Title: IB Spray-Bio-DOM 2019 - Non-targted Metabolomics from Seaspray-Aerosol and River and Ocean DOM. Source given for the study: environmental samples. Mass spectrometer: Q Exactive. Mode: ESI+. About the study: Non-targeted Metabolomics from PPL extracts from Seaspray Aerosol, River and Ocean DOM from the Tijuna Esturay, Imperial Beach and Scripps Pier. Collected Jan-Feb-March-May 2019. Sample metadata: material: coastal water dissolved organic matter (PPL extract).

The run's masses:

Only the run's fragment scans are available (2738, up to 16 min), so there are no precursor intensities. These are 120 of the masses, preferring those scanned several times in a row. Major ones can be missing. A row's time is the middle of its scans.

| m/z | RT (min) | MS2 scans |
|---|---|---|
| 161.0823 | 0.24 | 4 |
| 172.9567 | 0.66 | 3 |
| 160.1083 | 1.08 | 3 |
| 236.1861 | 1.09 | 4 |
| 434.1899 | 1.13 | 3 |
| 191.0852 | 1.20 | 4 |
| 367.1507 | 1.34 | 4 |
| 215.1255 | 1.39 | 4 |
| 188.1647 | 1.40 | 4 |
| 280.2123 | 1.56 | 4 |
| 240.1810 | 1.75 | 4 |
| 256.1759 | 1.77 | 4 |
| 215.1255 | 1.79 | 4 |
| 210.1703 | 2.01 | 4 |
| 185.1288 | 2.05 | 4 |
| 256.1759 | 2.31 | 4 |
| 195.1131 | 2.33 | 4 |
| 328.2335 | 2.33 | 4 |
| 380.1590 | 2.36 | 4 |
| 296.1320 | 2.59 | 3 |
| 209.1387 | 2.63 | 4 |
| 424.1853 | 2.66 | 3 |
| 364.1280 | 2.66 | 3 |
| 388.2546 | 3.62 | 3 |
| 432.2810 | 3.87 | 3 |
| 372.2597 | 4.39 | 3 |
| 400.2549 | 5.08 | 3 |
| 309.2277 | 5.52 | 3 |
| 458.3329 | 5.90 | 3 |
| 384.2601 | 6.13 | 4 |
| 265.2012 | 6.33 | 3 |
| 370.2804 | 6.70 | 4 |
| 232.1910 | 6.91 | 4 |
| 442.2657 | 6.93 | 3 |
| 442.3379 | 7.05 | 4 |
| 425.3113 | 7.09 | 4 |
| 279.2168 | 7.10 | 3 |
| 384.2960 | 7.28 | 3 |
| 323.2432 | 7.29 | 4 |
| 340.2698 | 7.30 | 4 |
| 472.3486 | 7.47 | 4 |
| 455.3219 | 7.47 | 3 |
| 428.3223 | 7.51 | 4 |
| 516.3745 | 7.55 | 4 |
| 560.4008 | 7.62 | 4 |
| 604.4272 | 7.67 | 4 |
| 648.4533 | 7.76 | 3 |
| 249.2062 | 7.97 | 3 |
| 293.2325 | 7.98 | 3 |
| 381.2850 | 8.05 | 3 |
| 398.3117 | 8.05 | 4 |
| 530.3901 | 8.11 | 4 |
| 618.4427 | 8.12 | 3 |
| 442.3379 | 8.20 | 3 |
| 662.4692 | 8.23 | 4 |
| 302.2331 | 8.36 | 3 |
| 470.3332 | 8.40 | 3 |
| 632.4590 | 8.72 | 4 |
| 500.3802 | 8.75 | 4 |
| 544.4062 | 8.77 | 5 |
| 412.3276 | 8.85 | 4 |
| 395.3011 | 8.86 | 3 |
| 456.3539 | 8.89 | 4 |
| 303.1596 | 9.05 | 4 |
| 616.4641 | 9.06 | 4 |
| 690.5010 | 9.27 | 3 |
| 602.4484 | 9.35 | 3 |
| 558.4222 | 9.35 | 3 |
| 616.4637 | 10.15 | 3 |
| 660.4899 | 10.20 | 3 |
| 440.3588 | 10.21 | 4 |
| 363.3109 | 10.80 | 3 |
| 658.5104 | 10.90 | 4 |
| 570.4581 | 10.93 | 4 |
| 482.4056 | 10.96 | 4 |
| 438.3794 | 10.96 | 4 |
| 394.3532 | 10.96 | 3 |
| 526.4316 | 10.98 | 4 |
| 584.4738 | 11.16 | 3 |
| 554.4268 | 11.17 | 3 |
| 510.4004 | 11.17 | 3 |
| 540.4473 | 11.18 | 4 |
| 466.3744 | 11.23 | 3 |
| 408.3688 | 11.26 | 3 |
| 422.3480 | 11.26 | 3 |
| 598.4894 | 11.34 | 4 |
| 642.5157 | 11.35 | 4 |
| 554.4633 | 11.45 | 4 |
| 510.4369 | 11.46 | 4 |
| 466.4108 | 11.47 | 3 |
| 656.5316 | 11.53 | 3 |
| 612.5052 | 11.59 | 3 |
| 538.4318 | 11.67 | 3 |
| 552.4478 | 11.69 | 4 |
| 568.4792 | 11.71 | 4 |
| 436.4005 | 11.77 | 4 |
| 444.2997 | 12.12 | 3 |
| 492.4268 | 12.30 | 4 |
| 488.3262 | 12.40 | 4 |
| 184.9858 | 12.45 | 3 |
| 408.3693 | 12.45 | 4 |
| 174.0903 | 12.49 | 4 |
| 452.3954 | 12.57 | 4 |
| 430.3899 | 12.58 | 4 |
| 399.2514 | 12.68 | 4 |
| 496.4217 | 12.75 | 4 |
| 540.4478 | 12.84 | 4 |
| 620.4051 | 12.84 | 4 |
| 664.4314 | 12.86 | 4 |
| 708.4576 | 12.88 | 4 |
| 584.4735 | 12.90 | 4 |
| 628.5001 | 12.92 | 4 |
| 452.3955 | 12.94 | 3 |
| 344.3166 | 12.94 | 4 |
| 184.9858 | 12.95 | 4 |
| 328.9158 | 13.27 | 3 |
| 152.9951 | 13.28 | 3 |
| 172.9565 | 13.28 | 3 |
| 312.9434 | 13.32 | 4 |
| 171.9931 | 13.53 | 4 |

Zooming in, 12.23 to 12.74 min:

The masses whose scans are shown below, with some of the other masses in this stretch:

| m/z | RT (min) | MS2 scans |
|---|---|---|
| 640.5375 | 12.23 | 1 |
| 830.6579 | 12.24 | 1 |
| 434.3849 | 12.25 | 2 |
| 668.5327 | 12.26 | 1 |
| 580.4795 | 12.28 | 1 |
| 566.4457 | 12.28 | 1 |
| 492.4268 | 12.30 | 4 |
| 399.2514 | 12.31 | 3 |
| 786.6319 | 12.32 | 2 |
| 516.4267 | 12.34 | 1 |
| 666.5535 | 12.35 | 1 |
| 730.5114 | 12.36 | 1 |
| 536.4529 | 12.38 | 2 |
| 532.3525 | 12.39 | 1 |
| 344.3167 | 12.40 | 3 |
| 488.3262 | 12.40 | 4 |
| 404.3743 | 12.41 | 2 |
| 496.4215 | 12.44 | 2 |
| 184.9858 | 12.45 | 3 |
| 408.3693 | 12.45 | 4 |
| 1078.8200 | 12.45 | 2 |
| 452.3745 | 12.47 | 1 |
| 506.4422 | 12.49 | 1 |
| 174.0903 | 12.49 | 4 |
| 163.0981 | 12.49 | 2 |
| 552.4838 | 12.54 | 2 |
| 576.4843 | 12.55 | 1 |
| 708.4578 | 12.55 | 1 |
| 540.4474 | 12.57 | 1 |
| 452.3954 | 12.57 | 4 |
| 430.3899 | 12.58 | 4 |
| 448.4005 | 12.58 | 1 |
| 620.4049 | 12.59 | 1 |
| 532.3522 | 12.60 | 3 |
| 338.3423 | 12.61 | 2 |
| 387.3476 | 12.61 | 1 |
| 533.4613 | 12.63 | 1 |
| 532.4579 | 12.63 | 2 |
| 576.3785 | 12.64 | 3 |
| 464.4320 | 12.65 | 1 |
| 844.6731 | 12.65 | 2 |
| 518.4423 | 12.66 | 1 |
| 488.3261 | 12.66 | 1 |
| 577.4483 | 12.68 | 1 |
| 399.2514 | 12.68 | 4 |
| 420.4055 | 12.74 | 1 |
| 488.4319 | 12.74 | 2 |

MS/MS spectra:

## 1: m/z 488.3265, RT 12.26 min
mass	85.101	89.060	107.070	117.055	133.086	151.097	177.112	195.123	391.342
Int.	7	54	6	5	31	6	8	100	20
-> Tentatively CCCCCCCCCCCCCCOCCOCCOCCOCCOS(=O)(=O)O or a related isomer (C22H46O8S, [M+NH4]+). Confidence 0.63.
Peaks:
- m/z 85.101 C6H13+
- m/z 89.060 C4H9O2+
- m/z 107.070 C4H11O3+
- m/z 117.055 C5H9O3+
- m/z 151.097 C6H15O4+
- m/z 177.112 C8H17O4+
- m/z 195.123 C8H19O5+
- m/z 391.342 C22H47O5+ (loss of H3NO3S)

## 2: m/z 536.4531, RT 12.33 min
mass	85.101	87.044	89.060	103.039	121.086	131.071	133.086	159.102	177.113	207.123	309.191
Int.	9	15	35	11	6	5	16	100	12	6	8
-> Tentative composition C29H62NO7+. Another ion of the same compound would help confirm this. Confidence 0.73.
Peaks:
- m/z 85.101 C6H13+
- m/z 87.044 C4H7O2+
- m/z 103.039 C4H7O3+
- m/z 121.086 C5H13O3+
- m/z 131.071 C6H11O3+
- m/z 159.102 C8H15O3+
- m/z 207.123 C9H19O5+
- m/z 309.191 C14H29O7+

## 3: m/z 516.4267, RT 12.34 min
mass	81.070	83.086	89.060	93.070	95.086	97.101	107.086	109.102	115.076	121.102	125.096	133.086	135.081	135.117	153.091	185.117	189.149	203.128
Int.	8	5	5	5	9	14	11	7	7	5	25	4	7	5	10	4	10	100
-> Ion C29H58NO6+, likely [M+NH4]+ of C29H54O6; structure open. Confidence 0.94. Likely class: Fatty Acyls.
Peaks:
- m/z 81.070 C6H9+
- m/z 83.086 C6H11+
- m/z 93.070 C7H9+
- m/z 95.086 C7H11+
- m/z 97.101 C7H13+
- m/z 107.086 C8H11+
- m/z 109.102 C8H13+
- m/z 115.076 C6H11O2+
- m/z 121.102 C9H13+
- m/z 125.096 C8H13O+
- m/z 135.081 C9H11O+
- m/z 135.117 C10H15+
- m/z 153.091 C9H13O2+
- m/z 185.117 C10H17O3+
- m/z 189.149 C10H21O3+
- m/z 203.128 C10H19O4+

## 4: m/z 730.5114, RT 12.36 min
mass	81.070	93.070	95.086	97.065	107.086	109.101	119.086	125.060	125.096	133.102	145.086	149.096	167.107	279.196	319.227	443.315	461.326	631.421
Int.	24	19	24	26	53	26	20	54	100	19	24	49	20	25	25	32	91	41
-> Ion C39H72NO11+, likely [M+NH4]+ of C39H68O11; structure open. Confidence 0.94.
Peaks:
- m/z 81.070 C6H9+
- m/z 93.070 C7H9+
- m/z 95.086 C7H11+
- m/z 97.065 C6H9O+
- m/z 107.086 C8H11+
- m/z 109.101 C8H13+
- m/z 119.086 C9H11+
- m/z 125.060 C7H9O2+
- m/z 125.096 C8H13O+
- m/z 145.086 C7H13O3+
- m/z 149.096 C10H13O+
- m/z 167.107 C10H15O2+
- m/z 279.196 C17H27O3+
- m/z 319.227 C20H31O3+
- m/z 631.421 C37H59O8+

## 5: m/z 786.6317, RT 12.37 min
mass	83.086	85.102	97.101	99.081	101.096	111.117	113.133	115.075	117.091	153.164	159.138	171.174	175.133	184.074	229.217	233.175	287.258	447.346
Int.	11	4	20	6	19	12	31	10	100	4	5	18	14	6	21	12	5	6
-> Ion C41H88NO12+, likely [M+NH4]+ of C41H84O12; structure open. Confidence 0.79.
Possible structures for C41H84O12 [M+NH4]+ (probability):
- CCCCCCCCOCC(C)OCC(C)OCC(C)OCC(C)OCC(C)OCC(C)OCC(C)OCC(C)OCC(C)OCC(C)OCC(C)O (in silico) (0.12)
- not listed (0.88)
Peaks:
- m/z 83.086 C6H11+
- m/z 85.102 C6H13+
- m/z 97.101 C7H13+
- m/z 99.081 C6H11O+
- m/z 101.096 C6H13O+
- m/z 111.117 C8H15+
- m/z 113.133 C8H17+
- m/z 115.075 C6H11O2+
- m/z 117.091 C6H13O2+
- m/z 153.164 C11H21+
- m/z 159.138 C9H19O2+
- m/z 171.174 C11H23O+
- m/z 175.133 C9H19O3+
- m/z 229.217 C14H29O2+
- m/z 233.175 C12H25O4+
- m/z 287.258 C17H35O3+

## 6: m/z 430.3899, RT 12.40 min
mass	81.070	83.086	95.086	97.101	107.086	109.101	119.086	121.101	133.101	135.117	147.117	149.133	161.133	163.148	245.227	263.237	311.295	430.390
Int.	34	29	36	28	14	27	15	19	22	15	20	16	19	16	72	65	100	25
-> Composition C25H52NO4+; not identified further. A better scan would help confirm this. Confidence 0.92.
Peaks:
- m/z 81.070 C6H9+
- m/z 83.086 C6H11+
- m/z 95.086 C7H11+
- m/z 97.101 C7H13+
- m/z 107.086 C8H11+
- m/z 109.101 C8H13+
- m/z 119.086 C9H11+
- m/z 121.101 C9H13+
- m/z 135.117 C10H15+
- m/z 147.117 C11H15+
- m/z 149.133 C11H17+
- m/z 161.133 C12H17+
- m/z 163.148 C12H19+
- m/z 311.295 C20H39O2+
- m/z 430.390 C25H52NO4+ precursor

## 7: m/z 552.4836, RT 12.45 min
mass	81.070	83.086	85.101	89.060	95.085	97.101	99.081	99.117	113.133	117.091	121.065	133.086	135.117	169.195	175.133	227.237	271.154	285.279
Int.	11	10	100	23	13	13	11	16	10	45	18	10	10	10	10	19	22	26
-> Ion C30H66NO7+, likely [M+NH4]+ of C30H62O7; structure open. Confidence 0.91. Likely class: Organooxygen compounds.
Possible structures for C30H62O7 [M+NH4]+ (probability):
- CCCCCCCCCCCCOCC(C)OCC(C)OCC(C)OCC(C)OCC(C)OCC(C)O (0.53)
- not listed (0.47)
Peaks:
- m/z 81.070 C6H9+
- m/z 83.086 C6H11+
- m/z 85.101 C6H13+
- m/z 95.085 C7H11+
- m/z 97.101 C7H13+
- m/z 99.081 C6H11O+
- m/z 99.117 C7H15+
- m/z 113.133 C8H17+
- m/z 117.091 C6H13O2+
- m/z 121.065 C8H9O+
- m/z 135.117 C10H15+
- m/z 169.195 C12H25+
- m/z 175.133 C9H19O3+
- m/z 227.237 C15H31O+
- m/z 285.279 C18H37O2+

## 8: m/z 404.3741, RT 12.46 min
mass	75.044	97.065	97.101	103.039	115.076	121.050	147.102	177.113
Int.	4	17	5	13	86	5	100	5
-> Formula only (level 4): ion C23H50NO4+; adduct uncertain.
Peaks:
- m/z 75.044 C3H7O2+
- m/z 97.065 C6H9O+
- m/z 97.101 C7H13+
- m/z 103.039 C4H7O3+
- m/z 115.076 C6H11O2+
- m/z 121.050 C4H9O4+
- m/z 147.102 C7H15O3+

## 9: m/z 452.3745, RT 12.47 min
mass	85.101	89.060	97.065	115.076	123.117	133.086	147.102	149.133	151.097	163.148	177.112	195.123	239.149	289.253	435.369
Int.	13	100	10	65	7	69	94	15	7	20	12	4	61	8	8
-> Tentative composition C27H50NO4+. The call may need more than this one scan. Confidence 0.53.
Peaks:
- m/z 85.101 C6H13+
- m/z 97.065 C6H9O+
- m/z 115.076 C6H11O2+
- m/z 123.117 C9H15+
- m/z 147.102 C7H15O3+
- m/z 149.133 C11H17+
- m/z 151.097 C6H15O4+
- m/z 163.148 C12H19+
- m/z 289.253 C20H33O+

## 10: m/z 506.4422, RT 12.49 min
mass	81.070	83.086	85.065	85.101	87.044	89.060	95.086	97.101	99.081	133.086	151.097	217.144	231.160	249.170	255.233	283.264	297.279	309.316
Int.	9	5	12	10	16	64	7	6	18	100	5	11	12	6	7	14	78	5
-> Tentative composition C28H60NO6+. Confidence 0.72.
Peaks:
- m/z 81.070 C6H9+
- m/z 83.086 C6H11+
- m/z 85.065 C5H9O+
- m/z 85.101 C6H13+
- m/z 87.044 C4H7O2+
- m/z 95.086 C7H11+
- m/z 97.101 C7H13+
- m/z 99.081 C6H11O+
- m/z 151.097 C6H15O4+
- m/z 217.144 C11H21O4+
- m/z 231.160 C12H23O4+
- m/z 249.170 C12H25O5+
- m/z 255.233 C16H31O2+

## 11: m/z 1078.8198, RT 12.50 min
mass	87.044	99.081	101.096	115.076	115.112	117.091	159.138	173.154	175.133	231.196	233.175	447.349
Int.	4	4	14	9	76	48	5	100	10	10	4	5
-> Small ions: 173.154 C10H21O2+, 117.091 C6H13O2+, 115.112 C7H15O+, 115.076 C6H11O2+, 101.096 C6H13O+.

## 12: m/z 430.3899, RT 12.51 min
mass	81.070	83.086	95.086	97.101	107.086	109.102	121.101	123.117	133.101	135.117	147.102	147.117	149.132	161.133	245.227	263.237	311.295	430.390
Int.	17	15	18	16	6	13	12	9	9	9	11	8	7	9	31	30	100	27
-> Composition C25H52NO4+; not identified further. A better scan would help confirm this. Confidence 0.91.
Peaks:
- m/z 81.070 C6H9+
- m/z 83.086 C6H11+
- m/z 95.086 C7H11+
- m/z 97.101 C7H13+
- m/z 107.086 C8H11+
- m/z 109.102 C8H13+
- m/z 121.101 C9H13+
- m/z 123.117 C9H15+
- m/z 135.117 C10H15+
- m/z 147.102 C7H15O3+
- m/z 147.117 C11H15+
- m/z 149.132 C11H17+
- m/z 161.133 C12H17+
- m/z 311.295 C20H39O2+
- m/z 430.390 C25H52NO4+ precursor

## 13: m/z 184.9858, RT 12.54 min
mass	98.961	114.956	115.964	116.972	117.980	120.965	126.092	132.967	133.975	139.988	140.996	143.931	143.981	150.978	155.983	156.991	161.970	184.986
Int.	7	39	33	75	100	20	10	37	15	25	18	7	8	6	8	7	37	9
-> Likely inorganic or metal-containing ion. Confidence 0.80.

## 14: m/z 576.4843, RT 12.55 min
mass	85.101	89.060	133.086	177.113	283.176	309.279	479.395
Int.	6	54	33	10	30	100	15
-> Tentative composition C32H66NO7+. Confidence 0.66.
Peaks:
- m/z 85.101 C6H13+
- m/z 283.176 C12H27O7+
- m/z 309.279 C20H37O2+
- m/z 479.395 C26H55O7+ (loss of C6H11N)

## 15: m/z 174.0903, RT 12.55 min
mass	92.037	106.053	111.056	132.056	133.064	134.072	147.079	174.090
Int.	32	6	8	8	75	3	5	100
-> Small ions: 132.056 C7H6N3+.

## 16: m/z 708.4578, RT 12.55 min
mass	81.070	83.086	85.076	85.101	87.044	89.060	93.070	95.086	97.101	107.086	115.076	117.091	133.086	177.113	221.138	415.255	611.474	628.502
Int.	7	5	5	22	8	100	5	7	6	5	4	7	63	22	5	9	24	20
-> Tentatively CCCCCCCCCCCCCCOCCOCCOCCOCCOCCOCCOCCOCCOCCOS(=O)(=O)O or a related isomer (C32H66O13S, [M+NH4]+). Confidence 0.57. Likely class: Organic sulfuric acids and derivatives.
Peaks:
- m/z 81.070 C6H9+
- m/z 83.086 C6H11+
- m/z 85.101 C6H13+
- m/z 87.044 C4H7O2+
- m/z 89.060 C4H9O2+
- m/z 93.070 C7H9+
- m/z 95.086 C7H11+
- m/z 97.101 C7H13+
- m/z 107.086 C8H11+
- m/z 115.076 C6H11O2+
- m/z 117.091 C6H13O2+
- m/z 177.113 C8H17O4+
- m/z 221.138 C10H21O5+
- m/z 415.255 C18H39O10+
- m/z 611.474 C32H67O10+ (loss of H3NO3S)

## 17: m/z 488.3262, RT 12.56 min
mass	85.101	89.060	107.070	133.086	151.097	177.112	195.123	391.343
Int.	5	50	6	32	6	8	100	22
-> Likely CCCCCCCCCCCCCCOCCOCCOCCOCCOS(=O)(=O)O or a close isomer (C22H46O8S, [M+NH4]+). Confidence 0.73. Likely class: Organic sulfuric acids and derivatives.
Peaks:
- m/z 85.101 C6H13+
- m/z 89.060 C4H9O2+
- m/z 107.070 C4H11O3+
- m/z 151.097 C6H15O4+
- m/z 177.112 C8H17O4+
- m/z 195.123 C8H19O5+
- m/z 391.343 C22H47O5+ (loss of H3NO3S)

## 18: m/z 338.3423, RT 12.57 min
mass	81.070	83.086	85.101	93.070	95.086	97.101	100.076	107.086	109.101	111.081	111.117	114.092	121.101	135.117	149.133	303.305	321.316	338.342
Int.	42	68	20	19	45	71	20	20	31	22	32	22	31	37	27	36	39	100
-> Ion C22H44NO+, likely [M+H]+ of C22H43NO; structure open. Confidence 0.98. Likely class: Fatty Acyls.
Peaks:
- m/z 81.070 C6H9+
- m/z 83.086 C6H11+
- m/z 85.101 C6H13+
- m/z 93.070 C7H9+
- m/z 95.086 C7H11+
- m/z 97.101 C7H13+
- m/z 100.076 C5H10NO+
- m/z 107.086 C8H11+
- m/z 109.101 C8H13+
- m/z 111.081 C7H11O+
- m/z 111.117 C8H15+
- m/z 114.092 C6H12NO+
- m/z 121.101 C9H13+
- m/z 135.117 C10H15+
- m/z 149.133 C11H17+
- m/z 303.305 C22H39+ (loss of H2O + NH3)
- m/z 321.316 C22H41O+ (loss of NH3)
- m/z 338.342 C22H44NO+ precursor

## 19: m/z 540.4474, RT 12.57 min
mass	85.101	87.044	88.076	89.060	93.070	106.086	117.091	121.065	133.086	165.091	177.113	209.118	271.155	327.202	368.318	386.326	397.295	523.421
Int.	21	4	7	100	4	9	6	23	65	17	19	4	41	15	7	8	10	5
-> Tentatively CCCCCCCCCCCCCCOCCOCCOCCOCCOCCOCCOCCO or a related isomer (C28H58O8, [M+NH4]+). Confidence 0.51. Likely class: Organooxygen compounds.
Possible structures for C28H58O8 [M+NH4]+ (probability):
- CCCCCCCCCCCCCCOCCOCCOCCOCCOCCOCCOCCO (0.41)
- not listed (0.59)
Peaks:
- m/z 85.101 C6H13+
- m/z 87.044 C4H7O2+
- m/z 93.070 C7H9+
- m/z 117.091 C6H13O2+
- m/z 121.065 C8H9O+
- m/z 165.091 C10H13O2+
- m/z 209.118 C12H17O3+
- m/z 271.155 C14H23O5+
- m/z 327.202 C14H31O8+
- m/z 523.421 C28H59O8+ (loss of NH3)

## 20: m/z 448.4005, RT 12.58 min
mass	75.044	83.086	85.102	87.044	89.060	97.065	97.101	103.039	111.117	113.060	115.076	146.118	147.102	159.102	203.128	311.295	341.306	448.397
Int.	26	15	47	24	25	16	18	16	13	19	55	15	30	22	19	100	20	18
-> Composition C25H54NO5+; not identified further. Another ion of the same compound would help confirm this. Confidence 0.94.
Peaks:
- m/z 75.044 C3H7O2+
- m/z 83.086 C6H11+
- m/z 85.102 C6H13+
- m/z 87.044 C4H7O2+
- m/z 97.065 C6H9O+
- m/z 97.101 C7H13+
- m/z 103.039 C4H7O3+
- m/z 111.117 C8H15+
- m/z 113.060 C6H9O2+
- m/z 115.076 C6H11O2+
- m/z 146.118 C7H16NO2+
- m/z 147.102 C7H15O3+
- m/z 159.102 C8H15O3+
- m/z 203.128 C10H19O4+
- m/z 448.397 C25H54NO5+ precursor

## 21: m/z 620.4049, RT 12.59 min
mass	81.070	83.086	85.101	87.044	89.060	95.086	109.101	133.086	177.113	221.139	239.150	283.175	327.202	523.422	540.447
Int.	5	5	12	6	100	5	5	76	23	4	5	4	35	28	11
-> Likely CCCCCCCCCCCCCCOCCOCCOCCOCCOCCOCCOCCOS(=O)(=O)O or a close isomer (C28H58O11S, [M+NH4]+). Confidence 0.71. Likely class: Organic sulfuric acids and derivatives.
Peaks:
- m/z 81.070 C6H9+
- m/z 83.086 C6H11+
- m/z 85.101 C6H13+
- m/z 87.044 C4H7O2+
- m/z 89.060 C4H9O2+
- m/z 95.086 C7H11+
- m/z 109.101 C8H13+
- m/z 177.113 C8H17O4+
- m/z 221.139 C10H21O5+
- m/z 239.150 C10H23O6+
- m/z 283.175 C12H27O7+
- m/z 327.202 C14H31O8+
- m/z 523.422 C28H59O8+ (loss of H3NO3S)

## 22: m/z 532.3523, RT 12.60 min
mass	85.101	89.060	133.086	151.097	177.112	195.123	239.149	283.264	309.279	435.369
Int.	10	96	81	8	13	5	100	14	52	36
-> Tentatively CCCCCCCCCCCCCCOCCOCCOCCOCCOCCOS(=O)(=O)O or a related isomer (C24H50O9S, [M+NH4]+). Confidence 0.55. Likely class: Organic sulfuric acids and derivatives.
Peaks:
- m/z 85.101 C6H13+
- m/z 89.060 C4H9O2+
- m/z 151.097 C6H15O4+
- m/z 177.112 C8H17O4+
- m/z 195.123 C8H19O5+
- m/z 239.149 C10H23O6+
- m/z 283.264 C18H35O2+
- m/z 435.369 C24H51O6+ (loss of H3NO3S)

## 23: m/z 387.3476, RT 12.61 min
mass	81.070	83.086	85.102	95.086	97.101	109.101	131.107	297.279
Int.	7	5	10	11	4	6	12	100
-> Ion C23H47O4+, likely [M+H]+ of C23H46O4; structure open. Confidence 0.98. Likely class: Fatty Acyls.
Peaks:
- m/z 81.070 C6H9+
- m/z 83.086 C6H11+
- m/z 85.102 C6H13+
- m/z 95.086 C7H11+
- m/z 97.101 C7H13+
- m/z 109.101 C8H13+
- m/z 131.107 C7H15O2+
- m/z 297.279 C19H37O2+ (loss of C4H10O2)

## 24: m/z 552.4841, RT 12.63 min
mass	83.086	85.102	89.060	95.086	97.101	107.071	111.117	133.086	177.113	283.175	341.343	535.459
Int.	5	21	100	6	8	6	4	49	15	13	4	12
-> Tentatively CCCCCCCCCCCCCCCCCCOCCOCCOCCOCCOCCOCCO or a related isomer (C30H62O7, [M+NH4]+). Confidence 0.55. Likely class: Organooxygen compounds.
Peaks:
- m/z 83.086 C6H11+
- m/z 85.102 C6H13+
- m/z 95.086 C7H11+
- m/z 97.101 C7H13+
- m/z 107.071 C4H11O3+
- m/z 111.117 C8H15+
- m/z 283.175 C12H27O7+
- m/z 535.459 C30H63O7+ (loss of NH3)

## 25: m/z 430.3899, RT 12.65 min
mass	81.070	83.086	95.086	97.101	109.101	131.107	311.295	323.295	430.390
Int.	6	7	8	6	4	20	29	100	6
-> Ion C25H52NO4+, likely [M+NH4]+ of C25H48O4; structure open. Much of the strong signal is not assigned to this ion.

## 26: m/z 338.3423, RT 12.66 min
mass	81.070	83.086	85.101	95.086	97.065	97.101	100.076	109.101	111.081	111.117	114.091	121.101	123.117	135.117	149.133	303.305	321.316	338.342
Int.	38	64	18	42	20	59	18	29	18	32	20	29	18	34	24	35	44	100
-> Ion C22H44NO+, likely [M+H]+ of C22H43NO; structure open. Confidence 0.98. Likely class: Fatty Acyls.
Peaks:
- m/z 81.070 C6H9+
- m/z 83.086 C6H11+
- m/z 85.101 C6H13+
- m/z 95.086 C7H11+
- m/z 97.065 C6H9O+
- m/z 97.101 C7H13+
- m/z 100.076 C5H10NO+
- m/z 109.101 C8H13+
- m/z 111.081 C7H11O+
- m/z 111.117 C8H15+
- m/z 114.091 C6H12NO+
- m/z 121.101 C9H13+
- m/z 123.117 C9H15+
- m/z 135.117 C10H15+
- m/z 149.133 C11H17+
- m/z 303.305 C22H39+ (loss of H2O + NH3)
- m/z 321.316 C22H41O+ (loss of NH3)
- m/z 338.342 C22H44NO+ precursor

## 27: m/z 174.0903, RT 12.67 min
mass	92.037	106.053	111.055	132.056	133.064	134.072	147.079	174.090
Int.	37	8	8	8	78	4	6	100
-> Small ions: 134.072 C7H8N3+, 132.056 C7H6N3+.

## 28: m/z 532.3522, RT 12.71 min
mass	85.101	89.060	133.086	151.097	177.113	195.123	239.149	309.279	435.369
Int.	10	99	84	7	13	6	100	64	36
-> Tentatively CCCCCCCCCCCCCCOCCOCCOCCOCCOCCOS(=O)(=O)O or a related isomer (C24H50O9S, [M+NH4]+). Confidence 0.55. Likely class: Organic sulfuric acids and derivatives.
Peaks:
- m/z 85.101 C6H13+
- m/z 89.060 C4H9O2+
- m/z 151.097 C6H15O4+
- m/z 177.113 C8H17O4+
- m/z 195.123 C8H19O5+
- m/z 239.149 C10H23O6+
- m/z 435.369 C24H51O6+ (loss of H3NO3S)

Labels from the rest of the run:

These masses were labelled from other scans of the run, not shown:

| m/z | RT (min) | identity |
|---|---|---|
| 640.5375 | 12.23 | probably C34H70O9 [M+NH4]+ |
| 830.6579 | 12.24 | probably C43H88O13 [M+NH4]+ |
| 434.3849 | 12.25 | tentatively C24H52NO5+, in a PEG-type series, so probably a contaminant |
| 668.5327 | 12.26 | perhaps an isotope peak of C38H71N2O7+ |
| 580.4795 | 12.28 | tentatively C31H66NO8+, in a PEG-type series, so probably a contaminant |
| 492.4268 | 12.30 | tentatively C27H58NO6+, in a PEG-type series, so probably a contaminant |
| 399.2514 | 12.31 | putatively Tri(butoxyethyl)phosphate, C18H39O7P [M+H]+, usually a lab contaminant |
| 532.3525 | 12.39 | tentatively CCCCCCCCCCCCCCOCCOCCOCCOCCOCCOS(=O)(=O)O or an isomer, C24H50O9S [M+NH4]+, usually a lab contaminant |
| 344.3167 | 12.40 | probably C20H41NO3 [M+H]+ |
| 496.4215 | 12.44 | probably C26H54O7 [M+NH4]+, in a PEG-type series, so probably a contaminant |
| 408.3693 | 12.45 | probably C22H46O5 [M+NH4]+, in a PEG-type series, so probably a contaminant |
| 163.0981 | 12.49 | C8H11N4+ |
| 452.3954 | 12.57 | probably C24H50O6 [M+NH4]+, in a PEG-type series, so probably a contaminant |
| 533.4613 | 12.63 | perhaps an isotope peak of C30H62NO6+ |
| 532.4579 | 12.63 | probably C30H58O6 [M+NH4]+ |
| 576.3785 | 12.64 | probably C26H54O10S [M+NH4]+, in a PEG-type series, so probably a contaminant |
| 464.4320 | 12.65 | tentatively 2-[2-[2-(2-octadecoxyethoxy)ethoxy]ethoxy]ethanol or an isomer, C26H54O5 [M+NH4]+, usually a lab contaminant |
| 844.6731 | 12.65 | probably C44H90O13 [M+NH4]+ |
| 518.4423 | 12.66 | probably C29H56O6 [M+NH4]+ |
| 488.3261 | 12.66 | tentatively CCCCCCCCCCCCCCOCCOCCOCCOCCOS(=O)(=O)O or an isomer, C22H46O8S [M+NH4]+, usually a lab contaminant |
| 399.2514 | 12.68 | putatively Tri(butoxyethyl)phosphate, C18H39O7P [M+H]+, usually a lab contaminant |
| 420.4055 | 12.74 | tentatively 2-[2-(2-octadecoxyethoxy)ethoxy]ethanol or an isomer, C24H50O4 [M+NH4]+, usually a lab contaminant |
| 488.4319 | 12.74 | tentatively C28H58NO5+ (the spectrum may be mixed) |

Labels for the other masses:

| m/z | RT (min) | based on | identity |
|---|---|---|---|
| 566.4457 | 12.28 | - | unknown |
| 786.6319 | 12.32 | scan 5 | probably C41H84O12 [M+NH4]+ |
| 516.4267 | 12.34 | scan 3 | probably C29H54O6 [M+NH4]+ |
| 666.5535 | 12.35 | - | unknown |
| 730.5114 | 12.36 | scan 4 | probably C39H68O11 [M+NH4]+ |
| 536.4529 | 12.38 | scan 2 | tentatively C29H62NO7+, in a PEG-type series, so probably a contaminant |
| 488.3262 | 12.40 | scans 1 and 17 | likely CCCCCCCCCCCCCCOCCOCCOCCOCCOS(=O)(=O)O or an isomer, C22H46O8S [M+NH4]+, usually a lab contaminant |
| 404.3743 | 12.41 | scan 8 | C23H50NO4+, in a PEG-type series, so probably a contaminant |
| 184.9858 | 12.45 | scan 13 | probably an inorganic or metal-containing ion |
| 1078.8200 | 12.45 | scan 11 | unknown |
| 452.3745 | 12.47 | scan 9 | tentatively C27H50NO4+ |
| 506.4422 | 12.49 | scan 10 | tentatively C28H60NO6+ |
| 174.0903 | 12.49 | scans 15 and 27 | unknown |
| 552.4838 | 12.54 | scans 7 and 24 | tentatively CCCCCCCCCCCCCCCCCCOCCOCCOCCOCCOCCOCCO or an isomer, C30H62O7 [M+NH4]+, usually a lab contaminant |
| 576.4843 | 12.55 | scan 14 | tentatively C32H66NO7+ |
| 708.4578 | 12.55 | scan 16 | tentatively CCCCCCCCCCCCCCOCCOCCOCCOCCOCCOCCOCCOCCOCCOS(=O)(=O)O or an isomer, C32H66O13S [M+NH4]+, usually a lab contaminant |
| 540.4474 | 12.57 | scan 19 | tentatively CCCCCCCCCCCCCCOCCOCCOCCOCCOCCOCCOCCO or an isomer, C28H58O8 [M+NH4]+, usually a lab contaminant |
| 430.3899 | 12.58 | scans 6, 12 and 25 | probably C25H48O4 [M+NH4]+ (the spectrum may be mixed) |
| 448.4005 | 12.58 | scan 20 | probably C25H54NO5+, in a PEG-type series, so probably a contaminant |
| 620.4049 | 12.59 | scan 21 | likely CCCCCCCCCCCCCCOCCOCCOCCOCCOCCOCCOCCOS(=O)(=O)O or an isomer, C28H58O11S [M+NH4]+, usually a lab contaminant |
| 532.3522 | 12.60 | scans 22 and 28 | tentatively CCCCCCCCCCCCCCOCCOCCOCCOCCOCCOS(=O)(=O)O or an isomer, C24H50O9S [M+NH4]+, usually a lab contaminant |
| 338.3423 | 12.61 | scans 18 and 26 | probably C22H43NO [M+H]+ |
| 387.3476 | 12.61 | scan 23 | probably C23H46O4 [M+H]+ |
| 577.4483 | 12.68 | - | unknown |